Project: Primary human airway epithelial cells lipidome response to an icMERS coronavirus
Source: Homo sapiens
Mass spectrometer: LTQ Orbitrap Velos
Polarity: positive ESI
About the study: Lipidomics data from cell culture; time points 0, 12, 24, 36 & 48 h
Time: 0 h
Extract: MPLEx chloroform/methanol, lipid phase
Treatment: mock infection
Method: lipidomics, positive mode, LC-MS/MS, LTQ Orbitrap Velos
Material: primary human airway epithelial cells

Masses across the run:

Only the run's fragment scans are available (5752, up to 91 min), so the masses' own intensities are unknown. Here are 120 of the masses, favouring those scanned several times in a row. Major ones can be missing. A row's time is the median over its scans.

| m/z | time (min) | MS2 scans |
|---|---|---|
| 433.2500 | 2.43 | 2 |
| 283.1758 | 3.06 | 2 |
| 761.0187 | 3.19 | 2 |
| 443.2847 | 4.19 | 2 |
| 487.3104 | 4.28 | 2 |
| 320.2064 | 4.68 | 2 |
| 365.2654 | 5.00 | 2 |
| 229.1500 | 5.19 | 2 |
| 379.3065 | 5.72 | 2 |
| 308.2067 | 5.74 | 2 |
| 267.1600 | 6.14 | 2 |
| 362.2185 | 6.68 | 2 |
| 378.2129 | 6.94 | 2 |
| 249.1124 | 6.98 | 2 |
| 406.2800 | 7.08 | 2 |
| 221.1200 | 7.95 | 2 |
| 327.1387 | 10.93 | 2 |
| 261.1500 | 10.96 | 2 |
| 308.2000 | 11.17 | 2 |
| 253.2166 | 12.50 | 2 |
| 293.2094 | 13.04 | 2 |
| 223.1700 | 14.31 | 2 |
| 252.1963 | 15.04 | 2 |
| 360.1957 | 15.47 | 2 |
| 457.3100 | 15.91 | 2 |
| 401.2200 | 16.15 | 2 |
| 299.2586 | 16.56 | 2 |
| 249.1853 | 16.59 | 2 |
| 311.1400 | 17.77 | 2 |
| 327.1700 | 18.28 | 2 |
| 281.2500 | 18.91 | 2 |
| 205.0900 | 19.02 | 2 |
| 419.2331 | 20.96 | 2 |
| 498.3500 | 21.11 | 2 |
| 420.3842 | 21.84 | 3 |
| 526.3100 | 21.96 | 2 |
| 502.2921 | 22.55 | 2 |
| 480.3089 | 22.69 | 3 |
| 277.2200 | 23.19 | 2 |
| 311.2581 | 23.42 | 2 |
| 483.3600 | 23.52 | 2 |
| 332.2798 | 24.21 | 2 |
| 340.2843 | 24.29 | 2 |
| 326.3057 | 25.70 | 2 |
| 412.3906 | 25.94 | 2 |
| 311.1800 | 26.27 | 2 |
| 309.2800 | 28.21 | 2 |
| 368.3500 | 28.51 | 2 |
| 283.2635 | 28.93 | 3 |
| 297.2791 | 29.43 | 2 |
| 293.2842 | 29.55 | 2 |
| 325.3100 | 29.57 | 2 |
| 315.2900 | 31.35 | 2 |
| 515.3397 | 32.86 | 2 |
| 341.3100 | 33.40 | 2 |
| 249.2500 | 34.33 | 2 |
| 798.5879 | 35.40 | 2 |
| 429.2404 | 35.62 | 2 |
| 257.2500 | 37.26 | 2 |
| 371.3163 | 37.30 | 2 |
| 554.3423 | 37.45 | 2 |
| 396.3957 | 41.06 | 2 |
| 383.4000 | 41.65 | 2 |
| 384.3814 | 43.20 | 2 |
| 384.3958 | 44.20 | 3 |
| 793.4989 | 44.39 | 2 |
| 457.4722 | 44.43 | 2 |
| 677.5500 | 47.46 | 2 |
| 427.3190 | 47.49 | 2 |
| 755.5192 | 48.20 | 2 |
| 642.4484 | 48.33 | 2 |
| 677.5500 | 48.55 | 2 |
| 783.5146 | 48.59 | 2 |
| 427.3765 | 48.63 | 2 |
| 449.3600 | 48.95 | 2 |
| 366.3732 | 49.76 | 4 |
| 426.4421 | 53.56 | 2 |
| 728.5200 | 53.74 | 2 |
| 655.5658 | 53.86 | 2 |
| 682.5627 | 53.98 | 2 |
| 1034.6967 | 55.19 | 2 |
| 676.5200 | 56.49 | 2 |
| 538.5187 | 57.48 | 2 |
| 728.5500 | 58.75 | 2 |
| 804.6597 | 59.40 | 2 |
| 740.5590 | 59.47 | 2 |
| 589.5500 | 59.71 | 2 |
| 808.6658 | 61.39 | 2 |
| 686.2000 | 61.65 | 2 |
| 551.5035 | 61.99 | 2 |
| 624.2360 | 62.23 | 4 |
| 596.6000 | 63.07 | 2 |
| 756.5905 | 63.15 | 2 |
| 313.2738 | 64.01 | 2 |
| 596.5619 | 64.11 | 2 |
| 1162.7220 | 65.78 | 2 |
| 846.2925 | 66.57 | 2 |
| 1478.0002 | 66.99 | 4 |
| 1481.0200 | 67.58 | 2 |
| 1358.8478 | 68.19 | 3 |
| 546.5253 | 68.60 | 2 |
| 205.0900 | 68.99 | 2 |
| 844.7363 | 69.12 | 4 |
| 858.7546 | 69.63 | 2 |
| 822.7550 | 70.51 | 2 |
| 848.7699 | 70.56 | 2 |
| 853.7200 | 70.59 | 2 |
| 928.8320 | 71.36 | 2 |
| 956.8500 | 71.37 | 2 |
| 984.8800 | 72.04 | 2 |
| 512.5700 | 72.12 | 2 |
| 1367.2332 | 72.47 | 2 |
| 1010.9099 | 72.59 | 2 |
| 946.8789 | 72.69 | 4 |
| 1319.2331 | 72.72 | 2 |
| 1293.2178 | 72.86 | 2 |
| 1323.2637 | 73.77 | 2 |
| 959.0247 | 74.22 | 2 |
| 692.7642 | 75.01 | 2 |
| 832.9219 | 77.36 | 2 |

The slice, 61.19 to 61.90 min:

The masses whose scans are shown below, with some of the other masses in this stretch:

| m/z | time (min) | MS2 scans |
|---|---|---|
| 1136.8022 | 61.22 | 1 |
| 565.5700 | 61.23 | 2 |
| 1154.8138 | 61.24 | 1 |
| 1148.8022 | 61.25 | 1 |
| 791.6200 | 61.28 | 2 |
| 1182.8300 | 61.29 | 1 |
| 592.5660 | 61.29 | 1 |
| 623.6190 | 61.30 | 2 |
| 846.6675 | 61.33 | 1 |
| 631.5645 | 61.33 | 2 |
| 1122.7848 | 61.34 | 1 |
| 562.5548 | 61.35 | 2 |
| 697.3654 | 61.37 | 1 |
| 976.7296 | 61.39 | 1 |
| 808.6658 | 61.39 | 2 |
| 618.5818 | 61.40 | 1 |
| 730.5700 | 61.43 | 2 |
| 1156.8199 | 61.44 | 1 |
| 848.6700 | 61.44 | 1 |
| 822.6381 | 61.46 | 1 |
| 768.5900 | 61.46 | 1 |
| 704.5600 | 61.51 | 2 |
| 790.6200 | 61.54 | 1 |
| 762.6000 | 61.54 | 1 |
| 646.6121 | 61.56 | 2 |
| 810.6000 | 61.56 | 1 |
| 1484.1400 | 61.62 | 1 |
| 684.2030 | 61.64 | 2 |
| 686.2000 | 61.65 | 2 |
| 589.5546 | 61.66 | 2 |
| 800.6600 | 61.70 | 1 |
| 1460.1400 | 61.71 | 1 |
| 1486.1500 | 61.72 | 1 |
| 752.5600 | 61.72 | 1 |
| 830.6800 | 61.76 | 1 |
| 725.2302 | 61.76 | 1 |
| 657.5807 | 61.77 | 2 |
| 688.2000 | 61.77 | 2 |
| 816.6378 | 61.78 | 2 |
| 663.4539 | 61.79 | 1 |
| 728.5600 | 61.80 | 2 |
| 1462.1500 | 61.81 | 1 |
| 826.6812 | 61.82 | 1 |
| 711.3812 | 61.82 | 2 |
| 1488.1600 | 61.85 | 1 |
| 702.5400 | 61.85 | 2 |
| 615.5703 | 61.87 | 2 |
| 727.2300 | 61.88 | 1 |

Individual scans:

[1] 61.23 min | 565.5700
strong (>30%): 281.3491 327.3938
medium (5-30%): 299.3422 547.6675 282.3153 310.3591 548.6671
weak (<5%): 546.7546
The ion is C36H73N2O2+. A better scan would help confirm this. Much of the strong signal is not assigned to this ion.

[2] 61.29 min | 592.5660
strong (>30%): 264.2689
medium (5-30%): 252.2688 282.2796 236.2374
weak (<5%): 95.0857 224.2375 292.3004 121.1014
The fragments point to ceramide: Cer 18:1;O2/20:1, C38H73NO3, [M+H]+.
Fragment ions:
236.2374 = C16H30N+
252.2688 = C17H34N+
264.2689 = C18H34N+
282.2796 = C18H36NO+

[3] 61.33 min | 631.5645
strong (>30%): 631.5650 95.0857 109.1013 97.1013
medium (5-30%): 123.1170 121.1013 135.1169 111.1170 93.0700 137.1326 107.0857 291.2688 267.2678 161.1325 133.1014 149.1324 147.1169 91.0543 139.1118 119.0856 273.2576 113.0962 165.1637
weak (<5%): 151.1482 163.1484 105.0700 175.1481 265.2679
Best ion formula, uncertain: C41H75O4+.
Fragment ions:
91.0543 = C7H7+
93.0700 = C7H9+
95.0857 = C7H11+
97.1013 = C7H13+
105.0700 = C8H9+
107.0857 = C8H11+
109.1013 = C8H13+
111.1170 = C8H15+
113.0962 = C7H13O+
119.0856 = C9H11+
121.1013 = C9H13+
123.1170 = C9H15+
133.1014 = C10H13+
135.1169 = C10H15+
137.1326 = C10H17+
139.1118 = C9H15O+
147.1169 = C11H15+
149.1324 = C11H17+
151.1482 = C11H19+
161.1325 = C12H17+
163.1484 = C12H19+
165.1637 = C12H21+
175.1481 = C13H19+
267.2678 = C18H35O+
273.2576 = C20H33+
291.2688 = C20H35O+
631.5650 = C41H75O4+ (precursor)

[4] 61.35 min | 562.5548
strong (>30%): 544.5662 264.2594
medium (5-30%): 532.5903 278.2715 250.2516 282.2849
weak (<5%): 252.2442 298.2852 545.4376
The ion is C37H72NO2+. A better scan would help confirm this. Much of the strong signal is not assigned to this ion.

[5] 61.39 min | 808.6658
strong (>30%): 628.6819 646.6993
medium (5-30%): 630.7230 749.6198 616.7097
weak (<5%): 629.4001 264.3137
The ion is C48H90NO8+. A better scan would help confirm this.

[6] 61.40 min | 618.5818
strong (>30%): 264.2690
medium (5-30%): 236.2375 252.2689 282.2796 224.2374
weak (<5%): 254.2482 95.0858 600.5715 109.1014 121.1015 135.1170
ceramide; Cer 18:1;O2/22:2; C40H75NO3; [M+H]+.
Fragment ions:
95.0858 = C7H11+
224.2374 = C15H30N+
236.2375 = C16H30N+
252.2689 = C17H34N+
254.2482 = C16H32NO+
264.2690 = C18H34N+
282.2796 = C18H36NO+

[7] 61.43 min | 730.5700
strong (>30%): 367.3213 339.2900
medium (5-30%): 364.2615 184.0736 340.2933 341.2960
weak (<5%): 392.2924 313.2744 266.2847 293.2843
The ion is C41H81NO7P+. Class: Glycerophospholipids.
Fragment ions:
184.0736 = C5H15NO4P+
313.2744 = C19H37O3+
339.2900 = C21H39O3+
364.2615 = C18H39NO4P+
367.3213 = C23H43O3+
392.2924 = C20H43NO4P+

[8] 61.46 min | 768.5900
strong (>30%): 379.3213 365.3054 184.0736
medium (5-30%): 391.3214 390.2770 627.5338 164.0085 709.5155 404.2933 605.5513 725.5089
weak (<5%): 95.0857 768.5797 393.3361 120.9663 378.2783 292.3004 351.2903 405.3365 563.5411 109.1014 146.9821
Best ion formula, uncertain: C44H83NO7P+. Class: Glycerophospholipids.
Fragment ions:
184.0736 = C5H15NO4P+
365.3054 = C23H41O3+
379.3213 = C24H43O3+
390.2770 = C20H41NO4P+
391.3214 = C25H43O3+
605.5513 = C39H73O4+
627.5338 = C41H71O4+
709.5155 = C41H74O7P+

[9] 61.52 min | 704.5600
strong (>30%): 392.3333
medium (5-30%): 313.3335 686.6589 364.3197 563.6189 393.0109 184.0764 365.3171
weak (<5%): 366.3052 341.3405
The ion is C39H79NO7P+. A better scan would help confirm this.

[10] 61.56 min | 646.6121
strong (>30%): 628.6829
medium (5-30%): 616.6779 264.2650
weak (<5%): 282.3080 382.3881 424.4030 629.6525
Best ion formula, uncertain: C42H80NO3+. Much of the strong signal is not assigned to this ion.

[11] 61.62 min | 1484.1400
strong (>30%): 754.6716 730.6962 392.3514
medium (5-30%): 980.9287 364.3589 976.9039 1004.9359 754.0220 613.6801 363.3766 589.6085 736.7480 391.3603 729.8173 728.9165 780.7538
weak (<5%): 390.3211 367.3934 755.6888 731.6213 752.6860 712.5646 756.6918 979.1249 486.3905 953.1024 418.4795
Best ion formula, uncertain: C84H161N2O14P2+. Another ion of the same compound would help confirm this. Much of the strong signal is not assigned to this ion.

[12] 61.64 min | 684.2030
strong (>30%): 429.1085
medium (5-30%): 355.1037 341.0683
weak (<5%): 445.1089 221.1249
Reads as siloxane background ion. A better scan would help confirm this.

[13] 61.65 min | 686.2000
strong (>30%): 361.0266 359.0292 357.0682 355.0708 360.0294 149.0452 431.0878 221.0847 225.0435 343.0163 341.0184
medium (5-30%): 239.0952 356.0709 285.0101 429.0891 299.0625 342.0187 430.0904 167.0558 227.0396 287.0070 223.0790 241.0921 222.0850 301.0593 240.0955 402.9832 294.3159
Reads as siloxane background ion.

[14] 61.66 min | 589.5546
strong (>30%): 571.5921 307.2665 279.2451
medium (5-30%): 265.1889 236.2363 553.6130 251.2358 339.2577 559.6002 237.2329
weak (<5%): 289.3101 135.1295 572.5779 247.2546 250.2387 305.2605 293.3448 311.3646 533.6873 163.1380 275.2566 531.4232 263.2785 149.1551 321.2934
The ion is C39H73O3+. A better scan would help confirm this. Much of the strong signal is not assigned to this ion.

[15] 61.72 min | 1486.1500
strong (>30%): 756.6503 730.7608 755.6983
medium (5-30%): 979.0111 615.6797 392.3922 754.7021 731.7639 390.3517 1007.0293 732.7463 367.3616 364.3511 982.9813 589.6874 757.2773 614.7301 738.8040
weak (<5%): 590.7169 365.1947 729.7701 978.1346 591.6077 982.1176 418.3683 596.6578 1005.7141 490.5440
Best ion formula, uncertain: C82H164N2NaO14P2+. Another ion of the same compound would help confirm this. Much of the strong signal is not assigned to this ion.

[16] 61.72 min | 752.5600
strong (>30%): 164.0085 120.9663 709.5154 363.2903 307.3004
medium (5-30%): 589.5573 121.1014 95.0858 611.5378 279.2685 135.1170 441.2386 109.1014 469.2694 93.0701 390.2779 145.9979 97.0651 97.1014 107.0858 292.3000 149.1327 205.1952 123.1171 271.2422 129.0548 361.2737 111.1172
Best ion formula, uncertain: C43H79NO7P+. The call may need more than this one scan.
Fragment ions:
93.0701 = C7H9+
95.0858 = C7H11+
97.0651 = C6H9O+
97.1014 = C7H13+
107.0858 = C8H11+
109.1014 = C8H13+
111.1172 = C8H15+
121.1014 = C9H13+
123.1171 = C9H15+
129.0548 = C6H9O3+
135.1170 = C10H15+
149.1327 = C11H17+
205.1952 = C15H25+
271.2422 = C20H31+
279.2685 = C19H35O+
292.3000 = C20H38N+
307.3004 = C21H39O+
361.2737 = C23H37O3+
363.2903 = C23H39O3+
441.2386 = C23H38O6P+
469.2694 = C25H42O6P+
589.5573 = C39H73O3+
611.5378 = C41H71O3+
709.5154 = C41H74O7P+

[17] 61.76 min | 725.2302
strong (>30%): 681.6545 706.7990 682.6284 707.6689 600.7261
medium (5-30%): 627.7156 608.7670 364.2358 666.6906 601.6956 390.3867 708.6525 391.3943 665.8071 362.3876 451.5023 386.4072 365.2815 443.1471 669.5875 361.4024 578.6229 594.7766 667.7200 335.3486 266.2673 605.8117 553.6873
Best ion formula, uncertain: C33H41O18+. Much of the strong signal is not assigned to this ion.

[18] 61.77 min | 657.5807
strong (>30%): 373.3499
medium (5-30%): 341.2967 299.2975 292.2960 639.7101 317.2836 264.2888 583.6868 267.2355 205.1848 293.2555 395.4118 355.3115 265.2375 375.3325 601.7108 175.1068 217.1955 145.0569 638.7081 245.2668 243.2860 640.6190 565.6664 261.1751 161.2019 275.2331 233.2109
The ion is C43H77O4+. A better scan would help confirm this.

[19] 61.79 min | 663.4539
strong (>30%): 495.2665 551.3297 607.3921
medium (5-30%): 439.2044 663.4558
[M+H]+ of C42H63O4P, probably Tris(2,4-di-tert-butylphenyl)phosphate, CC(C)(C)c1ccc(OP(=O)(Oc2ccc(C(C)(C)C)cc2C(C)(C)C)Oc2ccc(C(C)(C)C)cc2C(C)(C)C)c(C(C)(C)C)c1. Class: Organic phosphoric acids and derivatives.
Structure candidates for C42H63O4P [M+H]+, most likely first:
Tris(2,4-di-tert-butylphenyl)phosphate, CC(C)(C)c1ccc(OP(=O)(Oc2ccc(C(C)(C)C)cc2C(C)(C)C)Oc2ccc(C(C)(C)C)cc2C(C)(C)C)c(C(C)(C)C)c1: 80%
tris(3,5-ditert-butylphenyl) phosphate, CC(C)(C)c1cc(OP(=O)(Oc2cc(C(C)(C)C)cc(C(C)(C)C)c2)Oc2cc(C(C)(C)C)cc(C(C)(C)C)c2)cc(C(C)(C)C)c1: 4%
none of these: 16%
Fragment ions:
439.2044 = C26H32O4P+
495.2665 = C30H40O4P+
551.3297 = C34H48O4P+
607.3921 = C38H56O4P+
663.4558 = C42H64O4P+ (precursor)

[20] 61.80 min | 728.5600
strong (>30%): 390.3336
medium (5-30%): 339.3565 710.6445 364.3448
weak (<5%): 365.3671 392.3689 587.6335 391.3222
Best ion formula, uncertain: C41H79NO7P+.

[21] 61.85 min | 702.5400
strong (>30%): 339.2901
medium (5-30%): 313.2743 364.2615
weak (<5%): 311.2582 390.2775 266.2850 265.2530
Likely formula C39H76NO7P ([M+H]+, ion C39H77NO7P+). Class: Glycerophospholipids.
Fragment ions:
313.2743 = C19H37O3+
339.2901 = C21H39O3+
364.2615 = C18H39NO4P+

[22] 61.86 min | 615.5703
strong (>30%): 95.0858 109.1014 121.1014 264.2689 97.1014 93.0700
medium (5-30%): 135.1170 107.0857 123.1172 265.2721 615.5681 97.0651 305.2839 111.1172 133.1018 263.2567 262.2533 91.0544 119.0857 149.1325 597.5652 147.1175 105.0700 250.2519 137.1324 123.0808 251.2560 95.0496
By mass alone: 149.1325 C11H17+, 147.1175 C11H15+, 137.1324 C10H17+, 135.1170 C10H15+, 133.1018 C10H13+, 123.1172 C9H15+, 123.0808 C8H11O+, 121.1014 C9H13+, 119.0857 C9H11+, 111.1172 C8H15+, 109.1014 C8H13+, 107.0857 C8H11+, 105.0700 C8H9+, 97.1014 C7H13+, 97.0651 C6H9O+, 95.0858 C7H11+, 95.0496 C6H7O+, 93.0700 C7H9+, 91.0544 C7H7+. Commonly read as 91.0544 (benzyl or tropylium), though other structures fit. Ranked ion formulas (unconfirmed): C41H75O3+ 0.37. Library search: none.

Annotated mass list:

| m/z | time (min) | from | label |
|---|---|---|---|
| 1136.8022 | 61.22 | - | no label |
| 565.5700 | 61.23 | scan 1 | probably C36H73N2O2+ (the spectrum may be mixed) |
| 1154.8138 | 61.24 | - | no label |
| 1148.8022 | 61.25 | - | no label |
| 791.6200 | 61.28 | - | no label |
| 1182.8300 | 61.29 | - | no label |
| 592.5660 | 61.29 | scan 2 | Cer 18:1;O2/20:1, C38H73NO3 [M+H]+ |
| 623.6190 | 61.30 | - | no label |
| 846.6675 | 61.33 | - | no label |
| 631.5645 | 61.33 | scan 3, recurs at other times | tentatively C41H75O4+ (perhaps background, or a peak's tail) |
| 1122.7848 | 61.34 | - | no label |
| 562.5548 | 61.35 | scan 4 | probably C37H72NO2+ (the spectrum may be mixed) |
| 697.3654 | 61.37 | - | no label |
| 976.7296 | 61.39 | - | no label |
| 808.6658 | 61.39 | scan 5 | probably C48H90NO8+ |
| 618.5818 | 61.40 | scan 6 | Cer 18:1;O2/22:2, C40H75NO3 [M+H]+ |
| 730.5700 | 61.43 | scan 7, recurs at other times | C41H81NO7P+ (perhaps background, or a peak's tail) |
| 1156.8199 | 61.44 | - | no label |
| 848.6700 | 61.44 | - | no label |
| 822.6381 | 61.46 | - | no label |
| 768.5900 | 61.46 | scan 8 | tentatively C44H83NO7P+ |
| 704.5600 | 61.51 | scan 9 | probably C39H79NO7P+ |
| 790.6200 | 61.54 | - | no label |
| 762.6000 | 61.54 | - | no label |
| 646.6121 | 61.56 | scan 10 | tentatively C42H80NO3+ (the spectrum may be mixed) |
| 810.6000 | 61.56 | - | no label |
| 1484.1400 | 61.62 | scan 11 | tentatively C84H161N2O14P2+ (the spectrum may be mixed) |
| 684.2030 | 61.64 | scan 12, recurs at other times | probably a siloxane background ion (perhaps background, or a peak's tail) |
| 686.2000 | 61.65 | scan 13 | probably a siloxane background ion |
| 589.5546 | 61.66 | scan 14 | probably C39H73O3+ (the spectrum may be mixed) |
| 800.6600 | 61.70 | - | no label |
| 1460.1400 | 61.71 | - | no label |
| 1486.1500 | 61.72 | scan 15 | tentatively C82H164N2NaO14P2+ (the spectrum may be mixed) |
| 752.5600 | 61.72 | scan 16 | tentatively C43H79NO7P+ |
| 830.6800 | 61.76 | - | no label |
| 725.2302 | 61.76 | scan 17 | tentatively C33H41O18+ (the spectrum may be mixed) |
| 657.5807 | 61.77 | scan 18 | probably C43H77O4+ |
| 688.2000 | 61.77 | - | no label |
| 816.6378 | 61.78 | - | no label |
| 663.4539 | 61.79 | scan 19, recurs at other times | likely Tris(2,4-di-tert-butylphenyl)phosphate, C42H63O4P [M+H]+, usually a lab contaminant (perhaps background, or a peak's tail) |
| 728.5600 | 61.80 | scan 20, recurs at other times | tentatively C41H79NO7P+ (perhaps background, or a peak's tail) |
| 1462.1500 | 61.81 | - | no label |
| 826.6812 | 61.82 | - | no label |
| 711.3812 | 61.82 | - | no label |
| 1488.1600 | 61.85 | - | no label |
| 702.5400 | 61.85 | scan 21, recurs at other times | probably C39H76NO7P [M+H]+ (perhaps background, or a peak's tail) |
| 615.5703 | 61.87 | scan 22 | no label |
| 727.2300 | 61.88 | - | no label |